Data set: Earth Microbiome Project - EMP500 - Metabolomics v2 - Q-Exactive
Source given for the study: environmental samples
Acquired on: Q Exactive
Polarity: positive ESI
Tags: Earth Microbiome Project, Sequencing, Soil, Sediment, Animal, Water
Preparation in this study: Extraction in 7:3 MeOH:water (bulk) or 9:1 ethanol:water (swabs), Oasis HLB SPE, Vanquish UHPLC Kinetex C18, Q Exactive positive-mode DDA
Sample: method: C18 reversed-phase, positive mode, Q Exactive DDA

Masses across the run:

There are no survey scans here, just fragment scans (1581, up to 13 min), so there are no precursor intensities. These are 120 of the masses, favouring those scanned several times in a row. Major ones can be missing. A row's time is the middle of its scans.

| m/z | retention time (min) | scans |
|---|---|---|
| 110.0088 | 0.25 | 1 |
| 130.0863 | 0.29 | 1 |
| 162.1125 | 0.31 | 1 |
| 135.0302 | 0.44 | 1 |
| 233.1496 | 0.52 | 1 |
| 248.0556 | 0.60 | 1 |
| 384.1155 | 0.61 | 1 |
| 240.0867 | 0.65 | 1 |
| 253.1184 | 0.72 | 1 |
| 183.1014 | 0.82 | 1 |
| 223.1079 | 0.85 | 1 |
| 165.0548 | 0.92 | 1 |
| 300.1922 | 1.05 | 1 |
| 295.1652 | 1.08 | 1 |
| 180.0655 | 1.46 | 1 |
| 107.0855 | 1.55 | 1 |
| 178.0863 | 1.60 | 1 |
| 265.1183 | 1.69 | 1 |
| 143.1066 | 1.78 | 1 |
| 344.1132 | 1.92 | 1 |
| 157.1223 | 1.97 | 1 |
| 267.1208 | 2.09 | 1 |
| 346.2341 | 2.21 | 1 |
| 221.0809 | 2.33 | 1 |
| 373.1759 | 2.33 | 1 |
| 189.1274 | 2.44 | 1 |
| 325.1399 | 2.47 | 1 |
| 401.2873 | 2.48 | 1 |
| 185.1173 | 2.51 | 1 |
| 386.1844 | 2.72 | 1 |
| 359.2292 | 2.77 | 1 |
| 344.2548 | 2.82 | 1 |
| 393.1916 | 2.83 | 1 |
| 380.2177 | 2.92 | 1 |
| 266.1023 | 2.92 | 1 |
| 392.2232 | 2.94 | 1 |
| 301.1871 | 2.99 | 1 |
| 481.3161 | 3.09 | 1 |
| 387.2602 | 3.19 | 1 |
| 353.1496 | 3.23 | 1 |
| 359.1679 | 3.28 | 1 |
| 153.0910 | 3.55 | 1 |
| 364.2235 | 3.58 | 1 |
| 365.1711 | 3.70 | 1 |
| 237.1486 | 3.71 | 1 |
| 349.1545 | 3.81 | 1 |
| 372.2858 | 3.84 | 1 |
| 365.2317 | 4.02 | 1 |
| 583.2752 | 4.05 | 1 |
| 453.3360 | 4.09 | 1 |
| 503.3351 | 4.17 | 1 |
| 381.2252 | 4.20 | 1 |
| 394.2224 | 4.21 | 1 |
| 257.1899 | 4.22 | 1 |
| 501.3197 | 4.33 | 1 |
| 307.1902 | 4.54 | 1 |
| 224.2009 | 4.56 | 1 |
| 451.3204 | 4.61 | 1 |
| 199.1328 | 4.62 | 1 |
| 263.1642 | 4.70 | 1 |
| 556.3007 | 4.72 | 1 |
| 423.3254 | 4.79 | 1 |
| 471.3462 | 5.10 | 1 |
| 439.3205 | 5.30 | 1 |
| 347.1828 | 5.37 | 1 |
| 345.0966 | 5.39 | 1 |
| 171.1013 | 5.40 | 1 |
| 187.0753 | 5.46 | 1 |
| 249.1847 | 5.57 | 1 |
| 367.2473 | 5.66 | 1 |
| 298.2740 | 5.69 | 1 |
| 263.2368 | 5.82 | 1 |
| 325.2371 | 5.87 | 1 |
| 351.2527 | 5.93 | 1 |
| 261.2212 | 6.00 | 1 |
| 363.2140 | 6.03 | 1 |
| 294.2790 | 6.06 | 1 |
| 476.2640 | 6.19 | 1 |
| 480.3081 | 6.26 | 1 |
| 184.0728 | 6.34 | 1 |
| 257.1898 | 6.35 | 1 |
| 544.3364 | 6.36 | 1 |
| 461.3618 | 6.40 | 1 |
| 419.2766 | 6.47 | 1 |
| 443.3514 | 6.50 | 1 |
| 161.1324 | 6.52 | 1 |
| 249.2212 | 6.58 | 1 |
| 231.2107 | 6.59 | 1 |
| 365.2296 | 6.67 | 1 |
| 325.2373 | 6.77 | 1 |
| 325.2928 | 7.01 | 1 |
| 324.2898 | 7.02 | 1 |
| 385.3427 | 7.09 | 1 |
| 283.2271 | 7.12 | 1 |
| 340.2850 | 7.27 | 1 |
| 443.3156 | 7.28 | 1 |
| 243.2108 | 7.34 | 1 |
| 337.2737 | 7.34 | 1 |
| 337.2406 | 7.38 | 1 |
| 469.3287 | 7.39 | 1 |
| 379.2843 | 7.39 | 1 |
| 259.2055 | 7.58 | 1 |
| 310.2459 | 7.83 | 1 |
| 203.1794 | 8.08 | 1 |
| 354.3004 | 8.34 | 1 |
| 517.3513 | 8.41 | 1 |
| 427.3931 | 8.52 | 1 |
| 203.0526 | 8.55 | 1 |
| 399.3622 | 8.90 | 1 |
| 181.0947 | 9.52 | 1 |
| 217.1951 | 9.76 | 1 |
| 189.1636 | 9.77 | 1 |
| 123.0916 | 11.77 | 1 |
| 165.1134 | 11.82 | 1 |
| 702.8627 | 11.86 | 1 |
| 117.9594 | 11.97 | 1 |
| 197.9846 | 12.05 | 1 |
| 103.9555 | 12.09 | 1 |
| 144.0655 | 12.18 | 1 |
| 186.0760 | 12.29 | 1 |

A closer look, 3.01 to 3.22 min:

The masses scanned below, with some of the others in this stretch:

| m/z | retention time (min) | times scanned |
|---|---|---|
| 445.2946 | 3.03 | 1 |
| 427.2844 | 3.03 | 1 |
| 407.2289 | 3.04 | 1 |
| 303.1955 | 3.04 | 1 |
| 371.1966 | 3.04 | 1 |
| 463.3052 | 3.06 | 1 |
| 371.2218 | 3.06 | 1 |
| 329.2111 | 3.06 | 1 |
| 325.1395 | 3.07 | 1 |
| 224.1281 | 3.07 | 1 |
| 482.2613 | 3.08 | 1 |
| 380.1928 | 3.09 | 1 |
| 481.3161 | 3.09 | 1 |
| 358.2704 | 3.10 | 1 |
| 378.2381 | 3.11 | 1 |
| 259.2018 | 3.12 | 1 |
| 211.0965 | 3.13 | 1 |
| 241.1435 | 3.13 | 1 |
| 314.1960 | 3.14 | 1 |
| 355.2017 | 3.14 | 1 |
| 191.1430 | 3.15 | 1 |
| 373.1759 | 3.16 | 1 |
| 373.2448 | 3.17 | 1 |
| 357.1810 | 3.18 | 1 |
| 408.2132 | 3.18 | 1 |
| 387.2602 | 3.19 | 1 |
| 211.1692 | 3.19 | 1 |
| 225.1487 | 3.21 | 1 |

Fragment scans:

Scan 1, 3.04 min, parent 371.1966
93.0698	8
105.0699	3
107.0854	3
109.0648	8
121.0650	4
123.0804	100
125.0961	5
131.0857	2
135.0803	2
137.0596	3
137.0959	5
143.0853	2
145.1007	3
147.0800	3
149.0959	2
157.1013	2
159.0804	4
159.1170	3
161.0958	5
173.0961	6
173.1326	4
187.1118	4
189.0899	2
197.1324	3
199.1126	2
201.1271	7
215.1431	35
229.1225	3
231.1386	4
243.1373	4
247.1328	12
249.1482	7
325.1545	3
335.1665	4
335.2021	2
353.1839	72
Likely formula C21H26N2O4 ([M+H]+, ion C21H27N2O4+). Confidence 0.76.
Candidates for C21H26N2O4 [M+H]+, with the chance of each: Ciladopa, COc1ccc(C(O)CN2CCN(c3cccccc3=O)CC2)cc1OC: 0.12; CC1=CCCC2=CC(CC(C)=CC3OC(=O)C4(CN=NC4)C3CC1)OC2=O: 0.04; something else: 0.84
Peak assignments: 93.0698 = C7H9+; 109.0648 = C7H9O+; 123.0804 = C8H11O+; 125.0961 = C8H13O+; 137.0959 = C9H13O+; 159.0804 = C11H11O+; 161.0958 = C11H13O+; 173.0961 = C12H13O+; 201.1271 = C14H17O+; 215.1431 = C15H19O+; 243.1373 = C16H19O2+; 247.1328 = C15H19O3+; 249.1482 = C15H21O3+

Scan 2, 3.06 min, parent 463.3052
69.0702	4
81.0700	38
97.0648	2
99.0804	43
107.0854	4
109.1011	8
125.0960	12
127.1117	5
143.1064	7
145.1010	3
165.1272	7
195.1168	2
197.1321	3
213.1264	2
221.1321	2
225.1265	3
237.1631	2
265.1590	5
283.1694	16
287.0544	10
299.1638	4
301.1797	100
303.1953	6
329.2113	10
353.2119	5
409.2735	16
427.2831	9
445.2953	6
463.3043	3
C27H44O7, seen as [M+H-H2O]+. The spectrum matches Ecdysterone, OC(CCC(C)(C)O)C(C)(O)C1CCC2(O)C3=CC(=O)C4CC(O)C(O)CC4(C)C3CCC12C (MSI level 2). Class: Lipids and lipid-like molecules > Steroids and steroid derivatives.
Peak assignments: 69.0702 = C5H9+; 81.0700 = C6H9+; 99.0804 = C6H11O+; 107.0854 = C8H11+; 109.1011 = C8H13+; 125.0960 = C8H13O+; 127.1117 = C8H15O+; 143.1064 = C8H15O2+; 145.1010 = C11H13+; 197.1321 = C15H17+; 225.1265 = C16H17O+; 237.1631 = C18H21+; 301.1797 = C19H25O3+; 303.1953 = C19H27O3+; 329.2113 = C21H29O3+; 409.2735 = C27H37O3+ loss of 3 H2O; 427.2831 = C27H39O4+ loss of 2 H2O; 445.2953 = C27H41O5+ loss of H2O; 463.3043 = precursor

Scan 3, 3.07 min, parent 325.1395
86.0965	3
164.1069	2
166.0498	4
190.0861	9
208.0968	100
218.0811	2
Ion formula probably C15H21N2O6+. Confidence 0.77.
Candidates for C15H20N2O6 [M+H]+, with the chance of each: CC(NC(=O)C(Nc1cc(C(=O)O)ccc1O)C(C)C)C(=O)O (in silico): 0.17; something else: 0.83
Peak assignments: 166.0498 = C8H8NO3+; 190.0861 = C11H12NO2+; 208.0968 = C11H14NO3+

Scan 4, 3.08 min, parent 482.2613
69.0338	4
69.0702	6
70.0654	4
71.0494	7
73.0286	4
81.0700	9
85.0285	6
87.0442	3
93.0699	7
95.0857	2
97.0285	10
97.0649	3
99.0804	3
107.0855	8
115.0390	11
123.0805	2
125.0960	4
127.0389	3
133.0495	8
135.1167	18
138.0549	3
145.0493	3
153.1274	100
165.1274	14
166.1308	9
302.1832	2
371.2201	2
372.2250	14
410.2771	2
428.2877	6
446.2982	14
By mass alone: 165.1274 C11H17O+, 153.1274 C10H17O+, 133.0495 C5H9O4+, 115.0390 C5H7O3+, 107.0855 C8H11+, 97.0285 C5H5O2+, 93.0699 C7H9+, 85.0285 C4H5O2+, 81.0700 C6H9+, 71.0494 C4H7O+, 69.0702 C5H9+. Formula: undetermined. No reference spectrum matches.

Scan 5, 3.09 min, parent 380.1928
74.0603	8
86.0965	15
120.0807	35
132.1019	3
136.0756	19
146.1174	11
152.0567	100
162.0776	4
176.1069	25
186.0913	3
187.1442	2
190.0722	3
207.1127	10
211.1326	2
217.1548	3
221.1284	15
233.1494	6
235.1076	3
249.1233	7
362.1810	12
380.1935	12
Likely formula C17H25N5O5 ([M+H]+, ion C17H26N5O5+). Confidence 0.95.
Peak assignments: 74.0603 = C3H8NO+; 86.0965 = C5H12N+; 120.0807 = C8H10N+; 136.0756 = C8H10NO+; 146.1174 = C7H16NO2+; 152.0567 = C5H6N5O+; 162.0776 = C7H8N5+; 176.1069 = C11H14NO+; 207.1127 = C11H15N2O2+; 221.1284 = C12H17N2O2+; 233.1494 = C10H21N2O4+; 249.1233 = C13H17N2O3+; 380.1935 = precursor

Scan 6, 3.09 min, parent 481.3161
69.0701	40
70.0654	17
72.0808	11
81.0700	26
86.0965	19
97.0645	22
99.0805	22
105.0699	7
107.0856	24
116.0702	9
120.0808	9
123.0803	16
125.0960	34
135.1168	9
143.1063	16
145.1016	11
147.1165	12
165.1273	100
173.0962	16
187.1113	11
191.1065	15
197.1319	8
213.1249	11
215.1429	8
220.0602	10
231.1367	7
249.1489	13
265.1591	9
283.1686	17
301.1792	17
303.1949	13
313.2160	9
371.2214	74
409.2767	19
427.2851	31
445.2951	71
Comes out with scan 2, and together they fit one molecule, C27H44O7, as [M+H-H2O]+ there and [M+H]+ here. Going by this scan only: Precursor loses 2 H2O to 445.2951, 3 H2O to 427.2851. By mass alone: 165.1273 C11H17O+, 145.1016 C11H13+, 143.1063 C8H15O2+, 125.0960 C8H13O+, 123.0803 C8H11O+, 120.0808 C8H10N+, 116.0702 C5H10NO2+, 107.0856 C8H11+, 105.0699 C8H9+, 99.0805 C6H11O+, 97.0645 C6H9O+, 86.0965 C5H12N+, 81.0700 C6H9+, 72.0808 C4H10N+, 70.0654 C4H8N+, 69.0701 C5H9+. Often a marker: 86.0965 (leucine or isoleucine immonium), 70.0654 (proline immonium); isomers are possible. Formula: undetermined. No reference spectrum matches.

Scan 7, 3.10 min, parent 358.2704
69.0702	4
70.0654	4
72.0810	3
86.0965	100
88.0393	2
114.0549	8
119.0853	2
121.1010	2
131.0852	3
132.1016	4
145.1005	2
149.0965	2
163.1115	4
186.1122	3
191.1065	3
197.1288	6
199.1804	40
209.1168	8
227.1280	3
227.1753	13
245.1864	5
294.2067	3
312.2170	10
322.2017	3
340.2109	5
Likely formula C18H35N3O4 ([M+H]+, ion C18H36N3O4+). Confidence 0.93.
Candidates for C18H35N3O4 [M+H]+, with the chance of each: Leu-leu-leu, CC(C)CC(N)C(=O)NC(CC(C)C)C(=O)NC(CC(C)C)C(=O)O: 0.15; Ile-Ile-Ile, CCC(C)C(N)C(=O)NC(C(=O)NC(C(=O)O)C(C)CC)C(C)CC: 0.04; something else: 0.81
Peak assignments: 86.0965 = C5H12N+; 114.0549 = C5H8NO2+; 132.1016 = C6H14NO2+; 197.1288 = C10H17N2O2+; 199.1804 = C11H23N2O+; 227.1753 = C12H23N2O2+; 245.1864 = C12H25N2O3+; 312.2170 = C17H30NO4+ loss of CH6N2

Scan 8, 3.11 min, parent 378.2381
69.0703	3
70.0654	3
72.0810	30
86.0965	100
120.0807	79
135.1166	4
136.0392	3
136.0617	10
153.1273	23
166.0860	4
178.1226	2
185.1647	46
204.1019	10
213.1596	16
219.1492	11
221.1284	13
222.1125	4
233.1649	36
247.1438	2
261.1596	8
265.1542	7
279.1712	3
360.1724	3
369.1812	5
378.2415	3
Likely formula C20H31N3O4 ([M+H]+, ion C20H32N3O4+). Confidence 0.95. Class: Polypeptides.
Candidates for C20H31N3O4 [M+H]+, with the chance of each: Val-Leu-Phe, CC(C)CC(NC(=O)C(N)C(C)C)C(=O)NC(Cc1ccccc1)C(=O)O: 0.19; Val-Ile-Phe, CCC(C)C(NC(=O)C(N)C(C)C)C(=O)NC(Cc1ccccc1)C(=O)O: 0.08; something else: 0.73
Peak assignments: 72.0810 = C4H10N+; 86.0965 = C5H12N+; 120.0807 = C8H10N+; 153.1273 = C10H17O+; 166.0860 = C9H12NO2+; 185.1647 = C10H21N2O+; 204.1019 = C12H14NO2+; 213.1596 = C11H21N2O2+; 219.1492 = C13H19N2O+; 221.1284 = C12H17N2O2+; 222.1125 = C12H16NO3+; 233.1649 = C14H21N2O+; 261.1596 = C15H21N2O2+; 265.1542 = C14H21N2O3+; 378.2415 = precursor

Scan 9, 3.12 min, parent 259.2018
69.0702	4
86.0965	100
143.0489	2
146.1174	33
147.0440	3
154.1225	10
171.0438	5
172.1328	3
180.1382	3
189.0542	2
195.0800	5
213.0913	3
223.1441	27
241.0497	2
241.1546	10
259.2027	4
Likely Leu-leu-ome, COC(=O)C(CC(C)C)NC(=O)C(N)CC(C)C or a close isomer (C13H26N2O3, [M+H]+). Confidence 0.74. Class: Carboxylic acids and derivatives.
Candidates for C13H26N2O3 [M+H]+, with the chance of each: Leu-leu-ome, COC(=O)C(CC(C)C)NC(=O)C(N)CC(C)C: 0.49; something else: 0.51
Peak assignments: 86.0965 = C5H12N+; 146.1174 = C7H16NO2+; 154.1225 = C9H16NO+; 259.2027 = precursor

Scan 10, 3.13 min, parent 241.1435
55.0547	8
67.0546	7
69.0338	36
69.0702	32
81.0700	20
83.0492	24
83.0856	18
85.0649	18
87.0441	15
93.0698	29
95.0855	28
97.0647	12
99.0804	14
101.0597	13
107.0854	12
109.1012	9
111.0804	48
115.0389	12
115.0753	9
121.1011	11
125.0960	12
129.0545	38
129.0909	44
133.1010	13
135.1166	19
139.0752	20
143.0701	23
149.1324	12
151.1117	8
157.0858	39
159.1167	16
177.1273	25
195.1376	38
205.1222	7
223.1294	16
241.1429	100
Likely formula C13H20O4 ([M+H]+, ion C13H21O4+). Confidence 0.90.
Peak assignments: 55.0547 = C4H7+; 67.0546 = C5H7+; 69.0338 = C4H5O+; 69.0702 = C5H9+; 81.0700 = C6H9+; 83.0492 = C5H7O+; 83.0856 = C6H11+; 85.0649 = C5H9O+; 87.0441 = C4H7O2+; 93.0698 = C7H9+; 95.0855 = C7H11+; 97.0647 = C6H9O+; 99.0804 = C6H11O+; 101.0597 = C5H9O2+; 107.0854 = C8H11+; 109.1012 = C8H13+; 111.0804 = C7H11O+; 115.0389 = C5H7O3+; 115.0753 = C6H11O2+; 125.0960 = C8H13O+; 129.0545 = C6H9O3+; 129.0909 = C7H13O2+; 139.0752 = C8H11O2+; 143.0701 = C7H11O3+ loss of C6H10O; 149.1324 = C11H17+ loss of C2H4O4; 151.1117 = C10H15O+ loss of C3H6O3; 157.0858 = C8H13O3+ loss of C5H8O; 159.1167 = C12H15+; 177.1273 = C12H17O+ loss of CH2O2 + H2O; 195.1376 = C12H19O2+ loss of CH2O2; 205.1222 = C13H17O2+ loss of 2 H2O; 241.1429 = precursor

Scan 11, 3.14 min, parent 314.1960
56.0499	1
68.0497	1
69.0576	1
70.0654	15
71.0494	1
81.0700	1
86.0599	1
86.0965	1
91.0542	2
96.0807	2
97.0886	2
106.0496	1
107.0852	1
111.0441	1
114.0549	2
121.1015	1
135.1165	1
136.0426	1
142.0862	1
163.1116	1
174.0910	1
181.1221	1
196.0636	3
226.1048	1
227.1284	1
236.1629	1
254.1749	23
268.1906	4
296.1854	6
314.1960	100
The ion is C16H28NO5+. Confidence 0.97.
Peak assignments: 56.0499 = C3H6N+; 70.0654 = C4H8N+; 71.0494 = C4H7O+; 86.0599 = C4H8NO+; 91.0542 = C7H7+; 96.0807 = C6H10N+; 114.0549 = C5H8NO2+; 142.0862 = C7H12NO2+; 227.1284 = C12H19O4+ loss of C4H9NO; 254.1749 = C14H24NO3+ loss of C2H4O2; 268.1906 = C15H26NO3+ loss of CH2O2; 296.1854 = C16H26NO4+ loss of H2O; 314.1960 = precursor

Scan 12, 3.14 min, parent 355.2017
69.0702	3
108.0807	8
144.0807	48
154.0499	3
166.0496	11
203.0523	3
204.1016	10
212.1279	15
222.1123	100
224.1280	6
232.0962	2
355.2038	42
The ion is C21H27N2O3+. Confidence 1.00.
Peak assignments: 108.0807 = C7H10N+; 144.0807 = C10H10N+; 166.0496 = C8H8NO3+; 204.1016 = C12H14NO2+; 212.1279 = C11H18NO3+; 222.1123 = C12H16NO3+; 224.1280 = C12H18NO3+; 355.2038 = precursor

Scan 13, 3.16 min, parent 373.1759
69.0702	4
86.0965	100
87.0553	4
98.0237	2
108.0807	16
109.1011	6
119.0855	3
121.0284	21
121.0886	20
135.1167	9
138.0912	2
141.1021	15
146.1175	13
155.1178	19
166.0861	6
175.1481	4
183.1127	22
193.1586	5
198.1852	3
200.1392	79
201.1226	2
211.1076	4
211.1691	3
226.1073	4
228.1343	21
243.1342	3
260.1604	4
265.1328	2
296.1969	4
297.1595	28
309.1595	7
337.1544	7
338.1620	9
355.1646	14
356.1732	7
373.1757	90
Precursor loses H2O to 355.1646. By mass alone: 155.1178 C8H15N2O+, 146.1175 C7H16NO2+, 141.1021 C7H13N2O+, 109.1011 C8H13+, 108.0807 C7H10N+, 86.0965 C5H12N+. Often a marker: 86.0965 (leucine or isoleucine immonium); isomers are possible. Formula: undetermined. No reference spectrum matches.

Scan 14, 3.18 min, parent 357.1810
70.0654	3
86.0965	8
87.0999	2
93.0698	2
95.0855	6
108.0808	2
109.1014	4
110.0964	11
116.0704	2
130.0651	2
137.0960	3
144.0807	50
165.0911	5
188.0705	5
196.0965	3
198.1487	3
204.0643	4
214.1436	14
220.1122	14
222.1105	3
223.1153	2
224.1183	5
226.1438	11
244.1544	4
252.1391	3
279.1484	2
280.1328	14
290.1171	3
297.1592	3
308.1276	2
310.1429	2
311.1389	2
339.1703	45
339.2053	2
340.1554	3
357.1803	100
Likely formula C20H24N2O4 ([M+H]+, ion C20H25N2O4+). Confidence 0.71.
Peak assignments: 70.0654 = C4H8N+; 86.0965 = C5H12N+; 93.0698 = C7H9+; 95.0855 = C7H11+; 108.0808 = C7H10N+; 109.1014 = C8H13+; 110.0964 = C7H12N+; 116.0704 = C5H10NO2+; 130.0651 = C9H8N+; 137.0960 = C9H13O+; 144.0807 = C10H10N+; 165.0911 = C10H13O2+; 188.0705 = C11H10NO2+; 196.0965 = C10H14NO3+; 198.1487 = C11H20NO2+; 214.1436 = C11H20NO3+; 220.1122 = C16H14N+; 226.1438 = C12H20NO3+; 252.1391 = C17H18NO+; 279.1484 = C18H19N2O+ loss of C2H6O3; 280.1328 = C18H18NO2+ loss of C2H7NO2; 290.1171 = C19H16NO2+; 297.1592 = C18H21N2O2+ loss of C2H4O2; 310.1429 = C19H20NO3+ loss of CH5NO; 311.1389 = C18H19N2O3+ loss of C2H6O; 339.1703 = C20H23N2O3+ loss of H2O; 357.1803 = precursor

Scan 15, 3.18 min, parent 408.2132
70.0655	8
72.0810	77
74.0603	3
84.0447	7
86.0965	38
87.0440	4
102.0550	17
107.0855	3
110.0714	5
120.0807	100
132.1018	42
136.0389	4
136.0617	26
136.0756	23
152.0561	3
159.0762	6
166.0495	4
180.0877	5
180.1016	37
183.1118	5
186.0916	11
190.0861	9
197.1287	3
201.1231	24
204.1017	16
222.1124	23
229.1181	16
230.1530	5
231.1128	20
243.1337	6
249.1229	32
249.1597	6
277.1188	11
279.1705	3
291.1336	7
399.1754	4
Likely formula C20H29N3O6 ([M+H]+, ion C20H30N3O6+). Confidence 0.96. Class: Polypeptides.
Peak assignments: 70.0655 = C4H8N+; 72.0810 = C4H10N+; 84.0447 = C4H6NO+; 86.0965 = C5H12N+; 87.0440 = C4H7O2+; 102.0550 = C4H8NO2+; 110.0714 = C5H8N3+; 120.0807 = C8H10N+; 132.1018 = C6H14NO2+; 136.0389 = C7H6NO2+; 136.0756 = C8H10NO+; 159.0762 = C6H11N2O3+; 166.0495 = C8H8NO3+; 180.1016 = C10H14NO2+; 183.1118 = C9H15N2O2+; 186.0916 = C12H12NO+; 190.0861 = C11H12NO2+; 201.1231 = C9H17N2O3+; 204.1017 = C12H14NO2+; 222.1124 = C12H16NO3+; 229.1181 = C10H17N2O4+; 230.1530 = C15H20NO+; 231.1128 = C13H15N2O2+; 243.1337 = C11H19N2O4+; 249.1229 = C13H17N2O3+; 249.1597 = C14H21N2O2+; 277.1188 = C14H17N2O4+; 291.1336 = C15H19N2O4+

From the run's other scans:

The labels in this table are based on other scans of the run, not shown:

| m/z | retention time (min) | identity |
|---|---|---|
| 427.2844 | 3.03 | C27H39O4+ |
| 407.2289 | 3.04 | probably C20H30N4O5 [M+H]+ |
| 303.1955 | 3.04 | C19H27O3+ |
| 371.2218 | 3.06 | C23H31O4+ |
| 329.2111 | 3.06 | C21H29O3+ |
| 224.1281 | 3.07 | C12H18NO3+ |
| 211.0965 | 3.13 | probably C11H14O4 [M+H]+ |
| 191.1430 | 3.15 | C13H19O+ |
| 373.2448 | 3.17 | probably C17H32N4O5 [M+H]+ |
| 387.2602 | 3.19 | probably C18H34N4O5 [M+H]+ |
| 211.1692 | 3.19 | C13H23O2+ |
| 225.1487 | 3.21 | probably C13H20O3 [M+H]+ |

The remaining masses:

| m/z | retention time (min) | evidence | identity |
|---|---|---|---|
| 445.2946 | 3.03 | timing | probably [M+H-2H2O]+ of the molecule that gives 463.3052 (putatively Ecdysterone) |
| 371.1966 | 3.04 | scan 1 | probably C21H26N2O4 [M+H]+ |
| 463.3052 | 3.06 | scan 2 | putatively Ecdysterone, C27H44O7 [M+H-H2O]+ |
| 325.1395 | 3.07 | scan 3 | tentatively C15H21N2O6+ |
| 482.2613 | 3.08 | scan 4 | unlabelled |
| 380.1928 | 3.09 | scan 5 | probably C17H25N5O5 [M+H]+ |
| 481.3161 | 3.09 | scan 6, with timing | probably [M+H]+ of the molecule that gives 463.3052 (putatively Ecdysterone) |
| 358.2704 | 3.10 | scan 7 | probably C18H35N3O4 [M+H]+ |
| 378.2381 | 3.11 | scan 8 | probably C20H31N3O4 [M+H]+ |
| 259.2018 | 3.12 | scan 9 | likely Leu-leu-ome or an isomer, C13H26N2O3 [M+H]+ |
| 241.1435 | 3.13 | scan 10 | probably C13H20O4 [M+H]+ |
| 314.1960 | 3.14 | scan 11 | C16H28NO5+ |
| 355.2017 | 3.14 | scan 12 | C21H27N2O3+ |
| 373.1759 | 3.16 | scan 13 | unlabelled |
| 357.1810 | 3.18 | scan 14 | probably C20H24N2O4 [M+H]+ |
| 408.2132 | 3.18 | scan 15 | probably C20H29N3O6 [M+H]+ |

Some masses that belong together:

- At 3.06 min, 3 masses probably come from one molecule, putatively Ecdysterone (C27H44O7): 463.3052 [M+H-H2O]+, 481.3161 [M+H]+ and 445.2946 [M+H-2H2O]+.